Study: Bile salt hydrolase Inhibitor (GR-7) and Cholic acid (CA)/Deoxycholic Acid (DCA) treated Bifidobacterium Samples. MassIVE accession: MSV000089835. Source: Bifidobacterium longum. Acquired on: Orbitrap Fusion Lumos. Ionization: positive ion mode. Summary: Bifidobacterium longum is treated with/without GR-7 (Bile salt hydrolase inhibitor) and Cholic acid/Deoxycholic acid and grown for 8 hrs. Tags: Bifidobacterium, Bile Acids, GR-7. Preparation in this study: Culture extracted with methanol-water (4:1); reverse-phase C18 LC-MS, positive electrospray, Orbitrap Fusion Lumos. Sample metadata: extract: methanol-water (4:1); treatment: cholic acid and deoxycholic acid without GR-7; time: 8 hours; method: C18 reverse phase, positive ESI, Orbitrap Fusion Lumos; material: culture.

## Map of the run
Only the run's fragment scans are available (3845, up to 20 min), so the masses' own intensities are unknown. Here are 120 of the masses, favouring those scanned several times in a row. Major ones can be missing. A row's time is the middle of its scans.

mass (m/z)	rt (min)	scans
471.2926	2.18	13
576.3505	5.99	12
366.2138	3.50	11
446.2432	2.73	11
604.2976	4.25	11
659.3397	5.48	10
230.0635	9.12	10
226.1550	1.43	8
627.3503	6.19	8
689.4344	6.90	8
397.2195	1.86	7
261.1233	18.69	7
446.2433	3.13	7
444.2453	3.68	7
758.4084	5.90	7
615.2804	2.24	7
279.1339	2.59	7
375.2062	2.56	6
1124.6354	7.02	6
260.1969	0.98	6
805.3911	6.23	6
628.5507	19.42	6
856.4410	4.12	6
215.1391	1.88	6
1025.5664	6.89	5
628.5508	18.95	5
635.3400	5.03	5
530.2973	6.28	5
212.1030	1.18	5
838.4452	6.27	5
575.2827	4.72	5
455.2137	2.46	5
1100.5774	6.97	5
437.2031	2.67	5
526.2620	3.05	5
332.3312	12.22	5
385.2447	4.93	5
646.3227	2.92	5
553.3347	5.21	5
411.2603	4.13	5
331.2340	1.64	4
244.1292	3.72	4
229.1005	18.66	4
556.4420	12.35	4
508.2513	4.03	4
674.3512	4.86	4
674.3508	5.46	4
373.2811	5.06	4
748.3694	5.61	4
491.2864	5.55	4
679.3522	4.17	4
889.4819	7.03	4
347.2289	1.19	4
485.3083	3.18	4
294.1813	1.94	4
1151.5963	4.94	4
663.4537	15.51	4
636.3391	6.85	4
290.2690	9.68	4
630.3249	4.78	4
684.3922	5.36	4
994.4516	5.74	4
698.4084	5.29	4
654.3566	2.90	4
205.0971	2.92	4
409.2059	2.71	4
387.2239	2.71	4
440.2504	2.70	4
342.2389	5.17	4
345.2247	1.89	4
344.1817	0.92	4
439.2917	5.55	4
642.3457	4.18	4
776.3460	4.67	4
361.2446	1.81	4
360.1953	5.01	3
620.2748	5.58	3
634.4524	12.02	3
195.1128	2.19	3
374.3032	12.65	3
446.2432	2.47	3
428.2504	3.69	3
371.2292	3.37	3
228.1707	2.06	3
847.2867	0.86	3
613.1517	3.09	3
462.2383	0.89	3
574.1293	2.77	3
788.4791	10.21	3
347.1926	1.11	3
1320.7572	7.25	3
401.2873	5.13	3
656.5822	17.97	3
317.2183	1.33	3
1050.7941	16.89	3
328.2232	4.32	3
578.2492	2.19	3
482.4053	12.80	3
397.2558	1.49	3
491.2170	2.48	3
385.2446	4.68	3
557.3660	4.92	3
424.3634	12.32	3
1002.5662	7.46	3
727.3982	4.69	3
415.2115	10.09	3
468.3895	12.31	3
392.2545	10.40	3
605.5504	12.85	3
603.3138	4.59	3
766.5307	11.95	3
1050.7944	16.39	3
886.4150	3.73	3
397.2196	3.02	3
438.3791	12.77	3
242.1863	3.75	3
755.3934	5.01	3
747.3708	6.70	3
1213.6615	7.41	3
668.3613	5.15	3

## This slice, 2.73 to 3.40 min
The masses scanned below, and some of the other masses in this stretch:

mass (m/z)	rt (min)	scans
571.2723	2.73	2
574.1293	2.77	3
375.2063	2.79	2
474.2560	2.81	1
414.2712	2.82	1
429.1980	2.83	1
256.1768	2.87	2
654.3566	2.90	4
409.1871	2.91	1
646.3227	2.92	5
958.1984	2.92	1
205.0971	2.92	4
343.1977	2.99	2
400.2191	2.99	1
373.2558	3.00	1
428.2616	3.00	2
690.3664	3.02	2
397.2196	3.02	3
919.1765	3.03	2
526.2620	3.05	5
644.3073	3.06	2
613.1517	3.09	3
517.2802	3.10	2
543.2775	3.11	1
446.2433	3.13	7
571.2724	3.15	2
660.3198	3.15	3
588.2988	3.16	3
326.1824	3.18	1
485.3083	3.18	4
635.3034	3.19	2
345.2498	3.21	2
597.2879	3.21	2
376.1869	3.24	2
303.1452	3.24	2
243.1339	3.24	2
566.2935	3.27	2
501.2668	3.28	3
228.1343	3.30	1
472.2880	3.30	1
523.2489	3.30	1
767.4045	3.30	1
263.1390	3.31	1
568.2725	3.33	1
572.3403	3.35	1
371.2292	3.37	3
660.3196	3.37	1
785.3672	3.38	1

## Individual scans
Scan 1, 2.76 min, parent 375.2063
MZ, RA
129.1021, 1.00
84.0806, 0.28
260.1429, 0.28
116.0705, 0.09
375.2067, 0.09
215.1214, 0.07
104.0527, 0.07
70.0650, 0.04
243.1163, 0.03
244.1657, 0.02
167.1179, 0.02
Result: Ion C16H31N4O4S+, likely [M+H]+ of C16H30N4O4S; structure open.
Ranked candidates for C16H30N4O4S [M+H]+: 47% Met-Lys-Pro, CSCCC(N)C(=O)NC(CCCCN)C(=O)N1CCCC1C(=O)O | 4% Lys-Met-Pro, CSCCC(NC(=O)C(N)CCCCN)C(=O)N1CCCC1C(=O)O | 49% other

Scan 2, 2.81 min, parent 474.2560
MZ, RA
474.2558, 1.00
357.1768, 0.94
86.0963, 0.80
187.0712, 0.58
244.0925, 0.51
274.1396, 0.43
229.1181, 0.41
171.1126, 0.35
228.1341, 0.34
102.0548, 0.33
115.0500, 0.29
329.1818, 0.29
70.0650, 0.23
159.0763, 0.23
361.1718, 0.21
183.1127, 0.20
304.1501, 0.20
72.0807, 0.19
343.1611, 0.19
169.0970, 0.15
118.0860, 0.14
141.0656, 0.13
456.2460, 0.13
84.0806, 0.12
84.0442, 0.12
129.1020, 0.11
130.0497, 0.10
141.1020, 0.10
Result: Ion C20H36N5O8+, likely [M+H]+ of C20H35N5O8; structure open.

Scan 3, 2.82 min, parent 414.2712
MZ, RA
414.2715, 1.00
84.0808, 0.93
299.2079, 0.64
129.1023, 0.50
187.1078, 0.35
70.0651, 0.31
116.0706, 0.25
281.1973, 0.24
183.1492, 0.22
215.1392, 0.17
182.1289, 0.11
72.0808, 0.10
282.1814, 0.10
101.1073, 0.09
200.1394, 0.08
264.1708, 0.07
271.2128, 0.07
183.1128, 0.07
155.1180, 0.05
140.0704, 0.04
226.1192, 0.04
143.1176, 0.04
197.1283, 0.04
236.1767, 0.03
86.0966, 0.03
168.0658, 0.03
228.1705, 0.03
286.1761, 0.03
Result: Ion C19H36N5O5+, likely [M+H]+ of C19H35N5O5; structure open.
Ranked candidates for C19H35N5O5 [M+H]+: 17% CC(NC(=O)C(N)CCCCN)C(=O)NC(C(=O)N1CCCC1C(=O)O)C(C)C (in silico) | 83% other

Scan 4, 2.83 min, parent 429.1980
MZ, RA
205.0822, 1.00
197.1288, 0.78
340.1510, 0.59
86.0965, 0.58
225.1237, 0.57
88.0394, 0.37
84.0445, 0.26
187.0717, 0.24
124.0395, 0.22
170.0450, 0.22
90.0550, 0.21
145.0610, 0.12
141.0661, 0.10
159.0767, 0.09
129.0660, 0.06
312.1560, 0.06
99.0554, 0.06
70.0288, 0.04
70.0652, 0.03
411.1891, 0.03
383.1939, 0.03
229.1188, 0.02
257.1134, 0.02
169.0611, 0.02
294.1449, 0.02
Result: Ion C18H29N4O8+, likely [M+H]+ of C18H28N4O8; structure open.

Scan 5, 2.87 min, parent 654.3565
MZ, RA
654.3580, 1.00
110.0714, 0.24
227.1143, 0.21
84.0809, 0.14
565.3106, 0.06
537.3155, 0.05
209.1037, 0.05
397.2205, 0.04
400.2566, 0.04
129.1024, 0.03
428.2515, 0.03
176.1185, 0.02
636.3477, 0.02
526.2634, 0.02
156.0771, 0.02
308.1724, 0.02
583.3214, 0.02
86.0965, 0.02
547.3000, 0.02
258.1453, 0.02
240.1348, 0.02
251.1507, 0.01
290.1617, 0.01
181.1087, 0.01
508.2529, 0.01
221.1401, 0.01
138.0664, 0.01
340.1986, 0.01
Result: Ion C28H48N9O9+, likely [M+H]+ of C28H47N9O9; structure open.

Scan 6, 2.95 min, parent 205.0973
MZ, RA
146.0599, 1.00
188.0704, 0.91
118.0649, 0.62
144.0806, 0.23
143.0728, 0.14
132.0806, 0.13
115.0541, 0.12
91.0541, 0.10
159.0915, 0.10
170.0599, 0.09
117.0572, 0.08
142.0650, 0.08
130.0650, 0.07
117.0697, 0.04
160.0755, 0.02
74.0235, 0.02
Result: Putatively Tryptophan (C11H12N2O2, [M+H]+): NC(Cc1c[nH]c2ccccc12)C(=O)O

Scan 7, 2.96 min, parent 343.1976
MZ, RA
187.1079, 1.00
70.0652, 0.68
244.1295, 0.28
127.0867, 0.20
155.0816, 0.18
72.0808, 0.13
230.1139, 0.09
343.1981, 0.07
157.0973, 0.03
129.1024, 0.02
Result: Ion C15H27N4O5+, likely [M+H]+ of C15H26N4O5; structure open.
Ranked candidates for C15H26N4O5 [M+H]+: 23% CC(NC(=O)C1CCCN1C(=O)CNC(=O)C(N)C(C)C)C(=O)O (in silico) | 77% other

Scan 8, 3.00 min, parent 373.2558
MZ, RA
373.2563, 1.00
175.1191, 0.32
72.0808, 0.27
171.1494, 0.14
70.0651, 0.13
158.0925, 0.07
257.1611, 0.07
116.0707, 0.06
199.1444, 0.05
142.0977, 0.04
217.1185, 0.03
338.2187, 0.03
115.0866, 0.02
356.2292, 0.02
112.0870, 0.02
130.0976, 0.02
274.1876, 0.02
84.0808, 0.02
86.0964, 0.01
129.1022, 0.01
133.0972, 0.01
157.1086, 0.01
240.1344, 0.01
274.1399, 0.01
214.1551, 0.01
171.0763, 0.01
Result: Tentatively Val-Val-Arg, CC(C)C(N)C(=O)NC(C(=O)NC(CCCN=C(N)N)C(=O)O)C(C)C or a related isomer (C16H32N6O4, [M+H]+).

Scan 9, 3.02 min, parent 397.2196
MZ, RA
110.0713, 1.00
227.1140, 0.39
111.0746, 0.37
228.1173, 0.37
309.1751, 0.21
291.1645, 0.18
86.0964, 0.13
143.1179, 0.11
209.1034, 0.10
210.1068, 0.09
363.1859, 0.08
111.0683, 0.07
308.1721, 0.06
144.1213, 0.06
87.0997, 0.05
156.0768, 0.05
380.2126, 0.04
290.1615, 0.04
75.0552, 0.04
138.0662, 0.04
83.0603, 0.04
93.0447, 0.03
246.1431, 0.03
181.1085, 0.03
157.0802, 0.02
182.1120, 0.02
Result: Ion C17H29N6O5+, likely [M+H]+ of C17H28N6O5; structure open.
Ranked candidates for C17H28N6O5 [M+H]+: 18% CCC(C)C(NC(=O)CN)C(=O)NC(Cc1cnc[nH]1)C(=O)NC(C)C(=O)O (in silico) | 82% other

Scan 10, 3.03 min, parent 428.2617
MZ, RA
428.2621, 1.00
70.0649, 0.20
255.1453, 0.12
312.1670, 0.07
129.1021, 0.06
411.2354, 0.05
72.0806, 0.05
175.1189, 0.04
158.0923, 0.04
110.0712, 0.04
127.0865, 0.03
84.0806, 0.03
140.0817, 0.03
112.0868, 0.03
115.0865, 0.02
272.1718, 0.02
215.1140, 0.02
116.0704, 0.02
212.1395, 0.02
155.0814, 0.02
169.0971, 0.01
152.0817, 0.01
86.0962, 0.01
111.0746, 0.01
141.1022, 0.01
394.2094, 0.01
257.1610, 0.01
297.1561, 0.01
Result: Ion C18H34N7O5+, likely [M+H]+ of C18H33N7O5; structure open. Likely class: Polypeptides.

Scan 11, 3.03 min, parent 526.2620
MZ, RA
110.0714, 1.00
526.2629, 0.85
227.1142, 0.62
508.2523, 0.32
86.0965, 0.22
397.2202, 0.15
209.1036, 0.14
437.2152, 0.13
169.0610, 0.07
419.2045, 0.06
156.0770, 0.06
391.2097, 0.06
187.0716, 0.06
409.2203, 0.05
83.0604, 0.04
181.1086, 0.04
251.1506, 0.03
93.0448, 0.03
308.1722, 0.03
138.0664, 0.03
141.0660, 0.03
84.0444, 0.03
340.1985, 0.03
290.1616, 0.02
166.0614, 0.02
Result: Ion C22H36N7O8+, likely [M+H]+ of C22H35N7O8; structure open. Likely class: Polypeptides.
Ranked candidates for C22H35N7O8 [M+H]+: 14% CCC(C)C(NC(=O)CNC(=O)C(N)CCC(=O)O)C(=O)NC(Cc1cnc[nH]1)C(=O)NC(C)C(=O)O (in silico) | 8% CC(C)CC(NC(=O)CNC(=O)C(N)CCC(=O)O)C(=O)NC(Cc1cnc[nH]1)C(=O)NC(C)C(=O)O | 78% other

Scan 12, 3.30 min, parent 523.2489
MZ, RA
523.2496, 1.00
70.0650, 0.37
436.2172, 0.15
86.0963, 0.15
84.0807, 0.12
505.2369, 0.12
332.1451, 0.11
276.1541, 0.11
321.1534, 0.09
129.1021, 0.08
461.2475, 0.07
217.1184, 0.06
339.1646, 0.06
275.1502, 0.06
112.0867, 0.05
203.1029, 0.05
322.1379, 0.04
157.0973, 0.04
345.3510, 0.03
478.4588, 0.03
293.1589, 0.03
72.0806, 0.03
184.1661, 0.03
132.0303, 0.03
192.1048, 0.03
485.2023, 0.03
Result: Ion C21H36N6NaO8+, likely [M+Na]+ of C21H36N6O8; structure open.

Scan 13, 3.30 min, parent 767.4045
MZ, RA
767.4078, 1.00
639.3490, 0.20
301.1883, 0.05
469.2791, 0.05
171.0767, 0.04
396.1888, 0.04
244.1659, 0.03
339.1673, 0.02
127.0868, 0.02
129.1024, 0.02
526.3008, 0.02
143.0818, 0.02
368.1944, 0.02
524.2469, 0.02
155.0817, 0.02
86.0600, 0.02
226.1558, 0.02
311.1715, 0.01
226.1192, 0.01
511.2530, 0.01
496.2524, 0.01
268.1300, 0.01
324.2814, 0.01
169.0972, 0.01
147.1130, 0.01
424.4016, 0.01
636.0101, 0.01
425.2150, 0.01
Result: Tentative composition C33H55N10O11+.

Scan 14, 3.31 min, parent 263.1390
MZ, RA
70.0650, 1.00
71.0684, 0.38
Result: Ion C14H19N2O3+, likely [M+H]+ of C14H18N2O3; structure open. Likely class: Carboxylic acids and derivatives.

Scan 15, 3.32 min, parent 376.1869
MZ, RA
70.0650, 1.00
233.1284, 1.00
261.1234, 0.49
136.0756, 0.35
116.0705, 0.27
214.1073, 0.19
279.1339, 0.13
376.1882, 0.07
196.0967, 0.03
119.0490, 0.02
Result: Ion C19H26N3O5+, likely [M+H]+ of C19H25N3O5; structure open.
Ranked candidates for C19H25N3O5 [M+H]+: 46% Pro-Tyr-Pro, O=C(NC(Cc1ccc(O)cc1)C(=O)N1CCCC1C(=O)O)C1CCCN1 | 6% Tyr-Pro-Pro, NC(Cc1ccc(O)cc1)C(=O)N1CCCC1C(=O)N1CCCC1C(=O)O | 48% other

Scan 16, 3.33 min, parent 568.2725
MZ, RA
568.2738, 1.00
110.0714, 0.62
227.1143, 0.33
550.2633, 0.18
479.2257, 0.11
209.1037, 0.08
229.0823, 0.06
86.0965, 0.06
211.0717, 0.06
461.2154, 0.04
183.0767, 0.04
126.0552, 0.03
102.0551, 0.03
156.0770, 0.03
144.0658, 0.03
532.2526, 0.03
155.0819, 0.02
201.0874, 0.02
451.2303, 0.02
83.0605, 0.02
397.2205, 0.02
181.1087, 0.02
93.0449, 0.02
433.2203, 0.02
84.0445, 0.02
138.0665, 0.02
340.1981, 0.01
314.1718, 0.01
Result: Ion C24H38N7O9+, likely [M+H]+ of C24H37N7O9; structure open.

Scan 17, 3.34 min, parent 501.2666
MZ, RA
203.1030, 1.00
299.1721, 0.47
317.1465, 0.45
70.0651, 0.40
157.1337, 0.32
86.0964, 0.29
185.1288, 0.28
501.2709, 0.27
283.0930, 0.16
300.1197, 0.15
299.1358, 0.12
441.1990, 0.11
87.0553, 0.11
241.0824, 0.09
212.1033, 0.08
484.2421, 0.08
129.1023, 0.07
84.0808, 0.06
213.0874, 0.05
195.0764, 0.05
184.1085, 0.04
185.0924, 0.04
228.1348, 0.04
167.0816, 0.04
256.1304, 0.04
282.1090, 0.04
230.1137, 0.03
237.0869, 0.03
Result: Appears at about the same time as scan 12, and together they fit one molecule, C21H36N6O8, as [M+Na]+ there and [M+H]+ here. That would make the ion C21H37N6O8+.

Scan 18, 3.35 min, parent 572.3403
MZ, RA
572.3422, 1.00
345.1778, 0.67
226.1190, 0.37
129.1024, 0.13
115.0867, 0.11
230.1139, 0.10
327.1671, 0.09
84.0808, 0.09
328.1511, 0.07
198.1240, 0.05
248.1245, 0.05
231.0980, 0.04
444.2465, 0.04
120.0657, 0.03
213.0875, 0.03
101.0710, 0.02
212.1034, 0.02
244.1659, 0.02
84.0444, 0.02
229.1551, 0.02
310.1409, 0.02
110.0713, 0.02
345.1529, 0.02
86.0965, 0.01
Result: Ion C25H46N7O8+, likely [M+H]+ of C25H45N7O8; structure open.
Ranked candidates for C25H45N7O8 [M+H]+: 10% CC(C)C(NC(=O)C(N)CCCCN)C(=O)N1CCCC1C(=O)NC(CCC(N)=O)C(=O)NC(C(=O)O)C(C)O (in silico) | 90% other

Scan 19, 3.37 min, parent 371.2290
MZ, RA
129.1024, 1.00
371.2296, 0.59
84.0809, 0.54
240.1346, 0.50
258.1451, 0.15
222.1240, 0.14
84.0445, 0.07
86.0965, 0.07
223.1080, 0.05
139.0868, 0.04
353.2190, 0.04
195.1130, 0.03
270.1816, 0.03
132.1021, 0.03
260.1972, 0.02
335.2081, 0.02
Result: Composition C17H31N4O5+; not identified further.
Ranked candidates: 6% Glu-Lys-Leu, CC(C)CC(NC(=O)C(CCCCN)NC(=O)C(N)CCC(=O)O)C(=O)O as [M+H-H2O]+ | 4% CC(C)CC(NC(=O)C(CCCCN)NC(=O)C1CCC(=O)N1)C(=O)O as [M+H]+ (in silico) | 4% Glu-Lys-Ile, CCC(C)C(NC(=O)C(CCCCN)NC(=O)C(N)CCC(=O)O)C(=O)O as [M+H-H2O]+ | 86% other

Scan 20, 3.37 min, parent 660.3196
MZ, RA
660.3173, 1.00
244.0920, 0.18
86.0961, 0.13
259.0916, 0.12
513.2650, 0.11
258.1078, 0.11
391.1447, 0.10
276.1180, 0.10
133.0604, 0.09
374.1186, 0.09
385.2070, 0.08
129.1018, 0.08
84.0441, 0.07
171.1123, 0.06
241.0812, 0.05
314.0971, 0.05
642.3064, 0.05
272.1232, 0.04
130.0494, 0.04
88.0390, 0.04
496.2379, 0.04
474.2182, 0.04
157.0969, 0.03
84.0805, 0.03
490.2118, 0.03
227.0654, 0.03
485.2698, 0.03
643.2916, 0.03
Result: Ion C27H46N7O12+, likely [M+H]+ of C27H45N7O12; structure open.

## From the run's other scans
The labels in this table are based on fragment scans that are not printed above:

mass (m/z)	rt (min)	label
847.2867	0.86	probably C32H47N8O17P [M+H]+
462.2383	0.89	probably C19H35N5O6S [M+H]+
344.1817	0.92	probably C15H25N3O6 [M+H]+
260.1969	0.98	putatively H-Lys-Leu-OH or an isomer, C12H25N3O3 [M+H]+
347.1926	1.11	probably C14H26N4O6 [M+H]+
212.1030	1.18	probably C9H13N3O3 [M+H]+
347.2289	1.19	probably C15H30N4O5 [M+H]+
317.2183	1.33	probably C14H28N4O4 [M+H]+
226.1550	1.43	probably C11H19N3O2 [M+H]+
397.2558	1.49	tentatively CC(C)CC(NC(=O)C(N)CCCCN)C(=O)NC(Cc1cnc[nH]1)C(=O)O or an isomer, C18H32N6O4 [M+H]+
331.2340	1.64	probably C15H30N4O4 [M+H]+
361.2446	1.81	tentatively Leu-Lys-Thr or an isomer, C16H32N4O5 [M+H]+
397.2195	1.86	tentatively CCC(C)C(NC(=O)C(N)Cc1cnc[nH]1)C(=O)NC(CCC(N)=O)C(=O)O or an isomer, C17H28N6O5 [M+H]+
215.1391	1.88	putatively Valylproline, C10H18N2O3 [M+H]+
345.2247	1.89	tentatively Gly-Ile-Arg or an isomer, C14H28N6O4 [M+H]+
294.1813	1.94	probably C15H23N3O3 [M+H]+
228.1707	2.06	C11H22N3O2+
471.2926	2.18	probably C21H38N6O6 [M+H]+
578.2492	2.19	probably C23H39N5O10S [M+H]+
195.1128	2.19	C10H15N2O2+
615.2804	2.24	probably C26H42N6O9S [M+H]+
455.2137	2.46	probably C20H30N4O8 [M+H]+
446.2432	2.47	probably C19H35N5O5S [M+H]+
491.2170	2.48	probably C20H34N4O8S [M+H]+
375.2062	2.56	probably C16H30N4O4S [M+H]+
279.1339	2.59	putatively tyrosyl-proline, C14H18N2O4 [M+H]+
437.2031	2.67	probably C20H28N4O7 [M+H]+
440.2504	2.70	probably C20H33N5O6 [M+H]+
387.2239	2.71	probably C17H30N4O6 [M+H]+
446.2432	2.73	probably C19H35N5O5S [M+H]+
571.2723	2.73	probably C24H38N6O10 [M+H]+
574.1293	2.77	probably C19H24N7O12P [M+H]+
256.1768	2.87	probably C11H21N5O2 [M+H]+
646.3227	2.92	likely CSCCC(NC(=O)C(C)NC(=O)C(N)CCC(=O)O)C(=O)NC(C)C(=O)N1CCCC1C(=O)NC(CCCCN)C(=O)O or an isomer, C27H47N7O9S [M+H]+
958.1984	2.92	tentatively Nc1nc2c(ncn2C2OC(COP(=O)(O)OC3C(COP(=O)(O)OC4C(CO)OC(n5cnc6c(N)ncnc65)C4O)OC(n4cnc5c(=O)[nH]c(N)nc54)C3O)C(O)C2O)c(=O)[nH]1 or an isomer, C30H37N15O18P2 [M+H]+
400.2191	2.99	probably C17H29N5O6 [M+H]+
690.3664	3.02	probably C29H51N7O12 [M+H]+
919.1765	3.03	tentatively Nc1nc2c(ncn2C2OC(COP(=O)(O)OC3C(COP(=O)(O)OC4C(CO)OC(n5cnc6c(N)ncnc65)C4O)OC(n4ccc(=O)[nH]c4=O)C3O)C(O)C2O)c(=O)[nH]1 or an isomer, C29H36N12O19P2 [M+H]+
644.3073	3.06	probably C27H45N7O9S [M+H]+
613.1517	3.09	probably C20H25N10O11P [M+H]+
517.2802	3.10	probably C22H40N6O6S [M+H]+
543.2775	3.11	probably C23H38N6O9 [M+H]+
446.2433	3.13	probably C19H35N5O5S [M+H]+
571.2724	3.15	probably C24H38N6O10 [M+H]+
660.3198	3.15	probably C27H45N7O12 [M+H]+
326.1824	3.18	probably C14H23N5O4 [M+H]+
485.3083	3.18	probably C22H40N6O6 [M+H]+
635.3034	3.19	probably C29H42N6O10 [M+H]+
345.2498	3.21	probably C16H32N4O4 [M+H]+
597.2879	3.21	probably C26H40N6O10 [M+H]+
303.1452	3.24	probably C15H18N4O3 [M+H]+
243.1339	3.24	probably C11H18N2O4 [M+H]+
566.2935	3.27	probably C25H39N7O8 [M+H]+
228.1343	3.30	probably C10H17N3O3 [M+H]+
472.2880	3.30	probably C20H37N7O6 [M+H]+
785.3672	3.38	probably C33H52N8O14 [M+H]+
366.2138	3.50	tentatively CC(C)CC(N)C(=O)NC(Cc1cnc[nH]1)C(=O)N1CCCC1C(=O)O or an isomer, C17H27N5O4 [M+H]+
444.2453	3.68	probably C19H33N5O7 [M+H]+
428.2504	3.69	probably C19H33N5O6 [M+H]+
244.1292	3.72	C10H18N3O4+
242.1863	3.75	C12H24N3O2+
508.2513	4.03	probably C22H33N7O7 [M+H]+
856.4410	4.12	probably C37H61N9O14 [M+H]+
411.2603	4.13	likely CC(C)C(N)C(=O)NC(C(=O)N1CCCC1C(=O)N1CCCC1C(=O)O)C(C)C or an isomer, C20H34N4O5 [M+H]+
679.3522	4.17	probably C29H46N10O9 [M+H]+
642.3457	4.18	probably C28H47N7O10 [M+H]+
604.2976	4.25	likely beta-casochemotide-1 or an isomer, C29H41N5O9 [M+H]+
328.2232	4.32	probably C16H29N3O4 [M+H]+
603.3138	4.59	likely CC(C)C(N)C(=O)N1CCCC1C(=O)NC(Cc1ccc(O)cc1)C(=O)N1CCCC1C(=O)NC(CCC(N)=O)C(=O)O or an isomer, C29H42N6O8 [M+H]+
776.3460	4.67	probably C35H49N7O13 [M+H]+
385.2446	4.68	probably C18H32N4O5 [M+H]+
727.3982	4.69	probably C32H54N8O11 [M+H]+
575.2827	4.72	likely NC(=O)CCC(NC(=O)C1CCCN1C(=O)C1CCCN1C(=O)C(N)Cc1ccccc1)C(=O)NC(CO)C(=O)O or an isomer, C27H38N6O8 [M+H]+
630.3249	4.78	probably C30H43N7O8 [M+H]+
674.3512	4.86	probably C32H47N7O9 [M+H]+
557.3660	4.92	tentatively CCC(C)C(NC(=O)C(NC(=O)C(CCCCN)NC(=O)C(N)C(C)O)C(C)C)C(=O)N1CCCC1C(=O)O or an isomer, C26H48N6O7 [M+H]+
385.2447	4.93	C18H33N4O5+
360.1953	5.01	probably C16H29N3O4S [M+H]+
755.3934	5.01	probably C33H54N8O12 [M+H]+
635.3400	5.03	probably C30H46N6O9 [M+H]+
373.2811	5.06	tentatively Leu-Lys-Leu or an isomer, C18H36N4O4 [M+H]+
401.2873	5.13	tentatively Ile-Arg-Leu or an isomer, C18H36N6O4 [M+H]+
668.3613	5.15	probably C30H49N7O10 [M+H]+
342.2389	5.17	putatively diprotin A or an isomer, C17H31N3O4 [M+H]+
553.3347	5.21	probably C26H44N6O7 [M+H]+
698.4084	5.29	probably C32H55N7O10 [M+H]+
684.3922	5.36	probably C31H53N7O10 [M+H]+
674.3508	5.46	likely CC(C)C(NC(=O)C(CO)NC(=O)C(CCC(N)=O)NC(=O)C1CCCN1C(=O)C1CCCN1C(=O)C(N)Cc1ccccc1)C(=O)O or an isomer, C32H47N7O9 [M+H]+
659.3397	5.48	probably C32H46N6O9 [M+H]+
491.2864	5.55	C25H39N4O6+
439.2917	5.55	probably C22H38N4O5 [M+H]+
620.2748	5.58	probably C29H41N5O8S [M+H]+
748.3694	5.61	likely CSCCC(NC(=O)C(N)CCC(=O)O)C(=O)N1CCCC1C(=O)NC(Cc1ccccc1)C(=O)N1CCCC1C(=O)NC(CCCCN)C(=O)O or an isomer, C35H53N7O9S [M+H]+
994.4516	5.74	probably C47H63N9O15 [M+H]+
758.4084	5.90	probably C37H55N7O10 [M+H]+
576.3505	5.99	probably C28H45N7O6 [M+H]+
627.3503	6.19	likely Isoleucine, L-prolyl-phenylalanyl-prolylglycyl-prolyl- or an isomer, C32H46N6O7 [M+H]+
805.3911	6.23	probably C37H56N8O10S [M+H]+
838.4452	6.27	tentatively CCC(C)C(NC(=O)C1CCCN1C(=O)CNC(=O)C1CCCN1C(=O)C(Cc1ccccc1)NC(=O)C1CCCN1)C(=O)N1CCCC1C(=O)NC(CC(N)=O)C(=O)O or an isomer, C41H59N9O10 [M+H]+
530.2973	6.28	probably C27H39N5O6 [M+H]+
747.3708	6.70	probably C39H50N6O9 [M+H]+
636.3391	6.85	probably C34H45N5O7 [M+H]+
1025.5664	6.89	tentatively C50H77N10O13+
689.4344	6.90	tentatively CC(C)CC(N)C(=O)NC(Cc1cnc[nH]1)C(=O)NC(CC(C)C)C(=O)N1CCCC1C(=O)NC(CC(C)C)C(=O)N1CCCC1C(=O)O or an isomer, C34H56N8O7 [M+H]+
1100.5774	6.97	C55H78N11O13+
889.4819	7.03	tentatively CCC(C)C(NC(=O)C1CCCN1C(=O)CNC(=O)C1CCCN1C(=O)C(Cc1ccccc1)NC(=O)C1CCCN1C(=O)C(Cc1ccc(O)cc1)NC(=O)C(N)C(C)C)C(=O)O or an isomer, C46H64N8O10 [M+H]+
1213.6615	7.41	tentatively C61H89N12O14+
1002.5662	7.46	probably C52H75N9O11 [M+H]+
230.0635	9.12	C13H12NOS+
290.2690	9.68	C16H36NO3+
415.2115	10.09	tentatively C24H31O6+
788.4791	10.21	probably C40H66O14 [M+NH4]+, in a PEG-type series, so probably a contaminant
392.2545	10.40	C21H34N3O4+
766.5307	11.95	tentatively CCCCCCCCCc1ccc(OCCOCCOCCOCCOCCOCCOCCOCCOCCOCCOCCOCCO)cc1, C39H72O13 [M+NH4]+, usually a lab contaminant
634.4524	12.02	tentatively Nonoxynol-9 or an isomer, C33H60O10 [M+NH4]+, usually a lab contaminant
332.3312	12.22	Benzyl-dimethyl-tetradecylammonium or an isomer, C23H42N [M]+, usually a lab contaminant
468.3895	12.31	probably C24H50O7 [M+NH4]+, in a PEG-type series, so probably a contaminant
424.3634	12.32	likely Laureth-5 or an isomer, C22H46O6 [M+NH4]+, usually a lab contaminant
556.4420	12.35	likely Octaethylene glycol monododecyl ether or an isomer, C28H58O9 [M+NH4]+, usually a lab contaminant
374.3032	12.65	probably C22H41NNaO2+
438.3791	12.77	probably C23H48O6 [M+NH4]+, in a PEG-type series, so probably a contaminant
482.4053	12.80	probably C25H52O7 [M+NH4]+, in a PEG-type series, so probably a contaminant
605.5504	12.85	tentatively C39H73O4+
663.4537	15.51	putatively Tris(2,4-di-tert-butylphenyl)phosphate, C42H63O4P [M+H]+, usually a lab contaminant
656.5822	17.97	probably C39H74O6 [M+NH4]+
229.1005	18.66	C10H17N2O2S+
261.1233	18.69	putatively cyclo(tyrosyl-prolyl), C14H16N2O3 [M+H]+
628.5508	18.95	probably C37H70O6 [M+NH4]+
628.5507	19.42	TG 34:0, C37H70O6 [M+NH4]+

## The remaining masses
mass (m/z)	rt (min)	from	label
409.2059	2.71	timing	probably [M+Na]+ of the molecule that gives 387.2239 (C17H30N4O6)
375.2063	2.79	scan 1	probably C16H30N4O4S [M+H]+
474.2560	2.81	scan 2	probably C20H35N5O8 [M+H]+
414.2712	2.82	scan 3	probably C19H35N5O5 [M+H]+
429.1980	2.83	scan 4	probably C18H28N4O8 [M+H]+
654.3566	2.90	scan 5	probably C28H47N9O9 [M+H]+
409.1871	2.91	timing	probably [2M+H]+ of the molecule that gives 205.0971 (putatively Tryptophan)
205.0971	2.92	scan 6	putatively Tryptophan, C11H12N2O2 [M+H]+
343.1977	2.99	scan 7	probably C15H26N4O5 [M+H]+
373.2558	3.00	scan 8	tentatively Val-Val-Arg or an isomer, C16H32N6O4 [M+H]+
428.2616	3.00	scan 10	probably C18H33N7O5 [M+H]+
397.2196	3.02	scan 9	probably C17H28N6O5 [M+H]+
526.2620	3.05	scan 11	probably C22H35N7O8 [M+H]+
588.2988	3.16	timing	probably [M+NH4]+ of the molecule that gives 571.2724 (C24H38N6O10)
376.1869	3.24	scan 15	probably C19H25N3O5 [M+H]+
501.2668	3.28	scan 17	probably C21H36N6O8 [M+H]+
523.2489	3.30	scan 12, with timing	probably [M+Na]+ of the molecule that gives 501.2668 (C21H36N6O8)
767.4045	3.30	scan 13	tentatively C33H55N10O11+
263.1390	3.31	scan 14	probably C14H18N2O3 [M+H]+
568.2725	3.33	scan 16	probably C24H37N7O9 [M+H]+
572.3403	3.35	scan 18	probably C25H45N7O8 [M+H]+
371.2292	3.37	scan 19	C17H31N4O5+
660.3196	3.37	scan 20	probably C27H45N7O12 [M+H]+
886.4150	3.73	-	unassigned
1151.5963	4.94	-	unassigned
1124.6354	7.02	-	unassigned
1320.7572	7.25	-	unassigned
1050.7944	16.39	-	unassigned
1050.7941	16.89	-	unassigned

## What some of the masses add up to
- At 2.71 min, 2 masses probably come from one molecule, C17H30N4O6: 387.2239 [M+H]+ and 409.2059 [M+Na]+.
- At 2.92 min, 2 masses probably come from one molecule, putatively Tryptophan (C11H12N2O2): 205.0971 [M+H]+ and 409.1871 [2M+H]+.
- At 3.15 min, 2 masses probably come from one molecule, C24H38N6O10: 571.2724 [M+H]+ and 588.2988 [M+NH4]+.
- At 3.28 min, 2 masses probably come from one molecule, C21H36N6O8: 501.2668 [M+H]+ and 523.2489 [M+Na]+.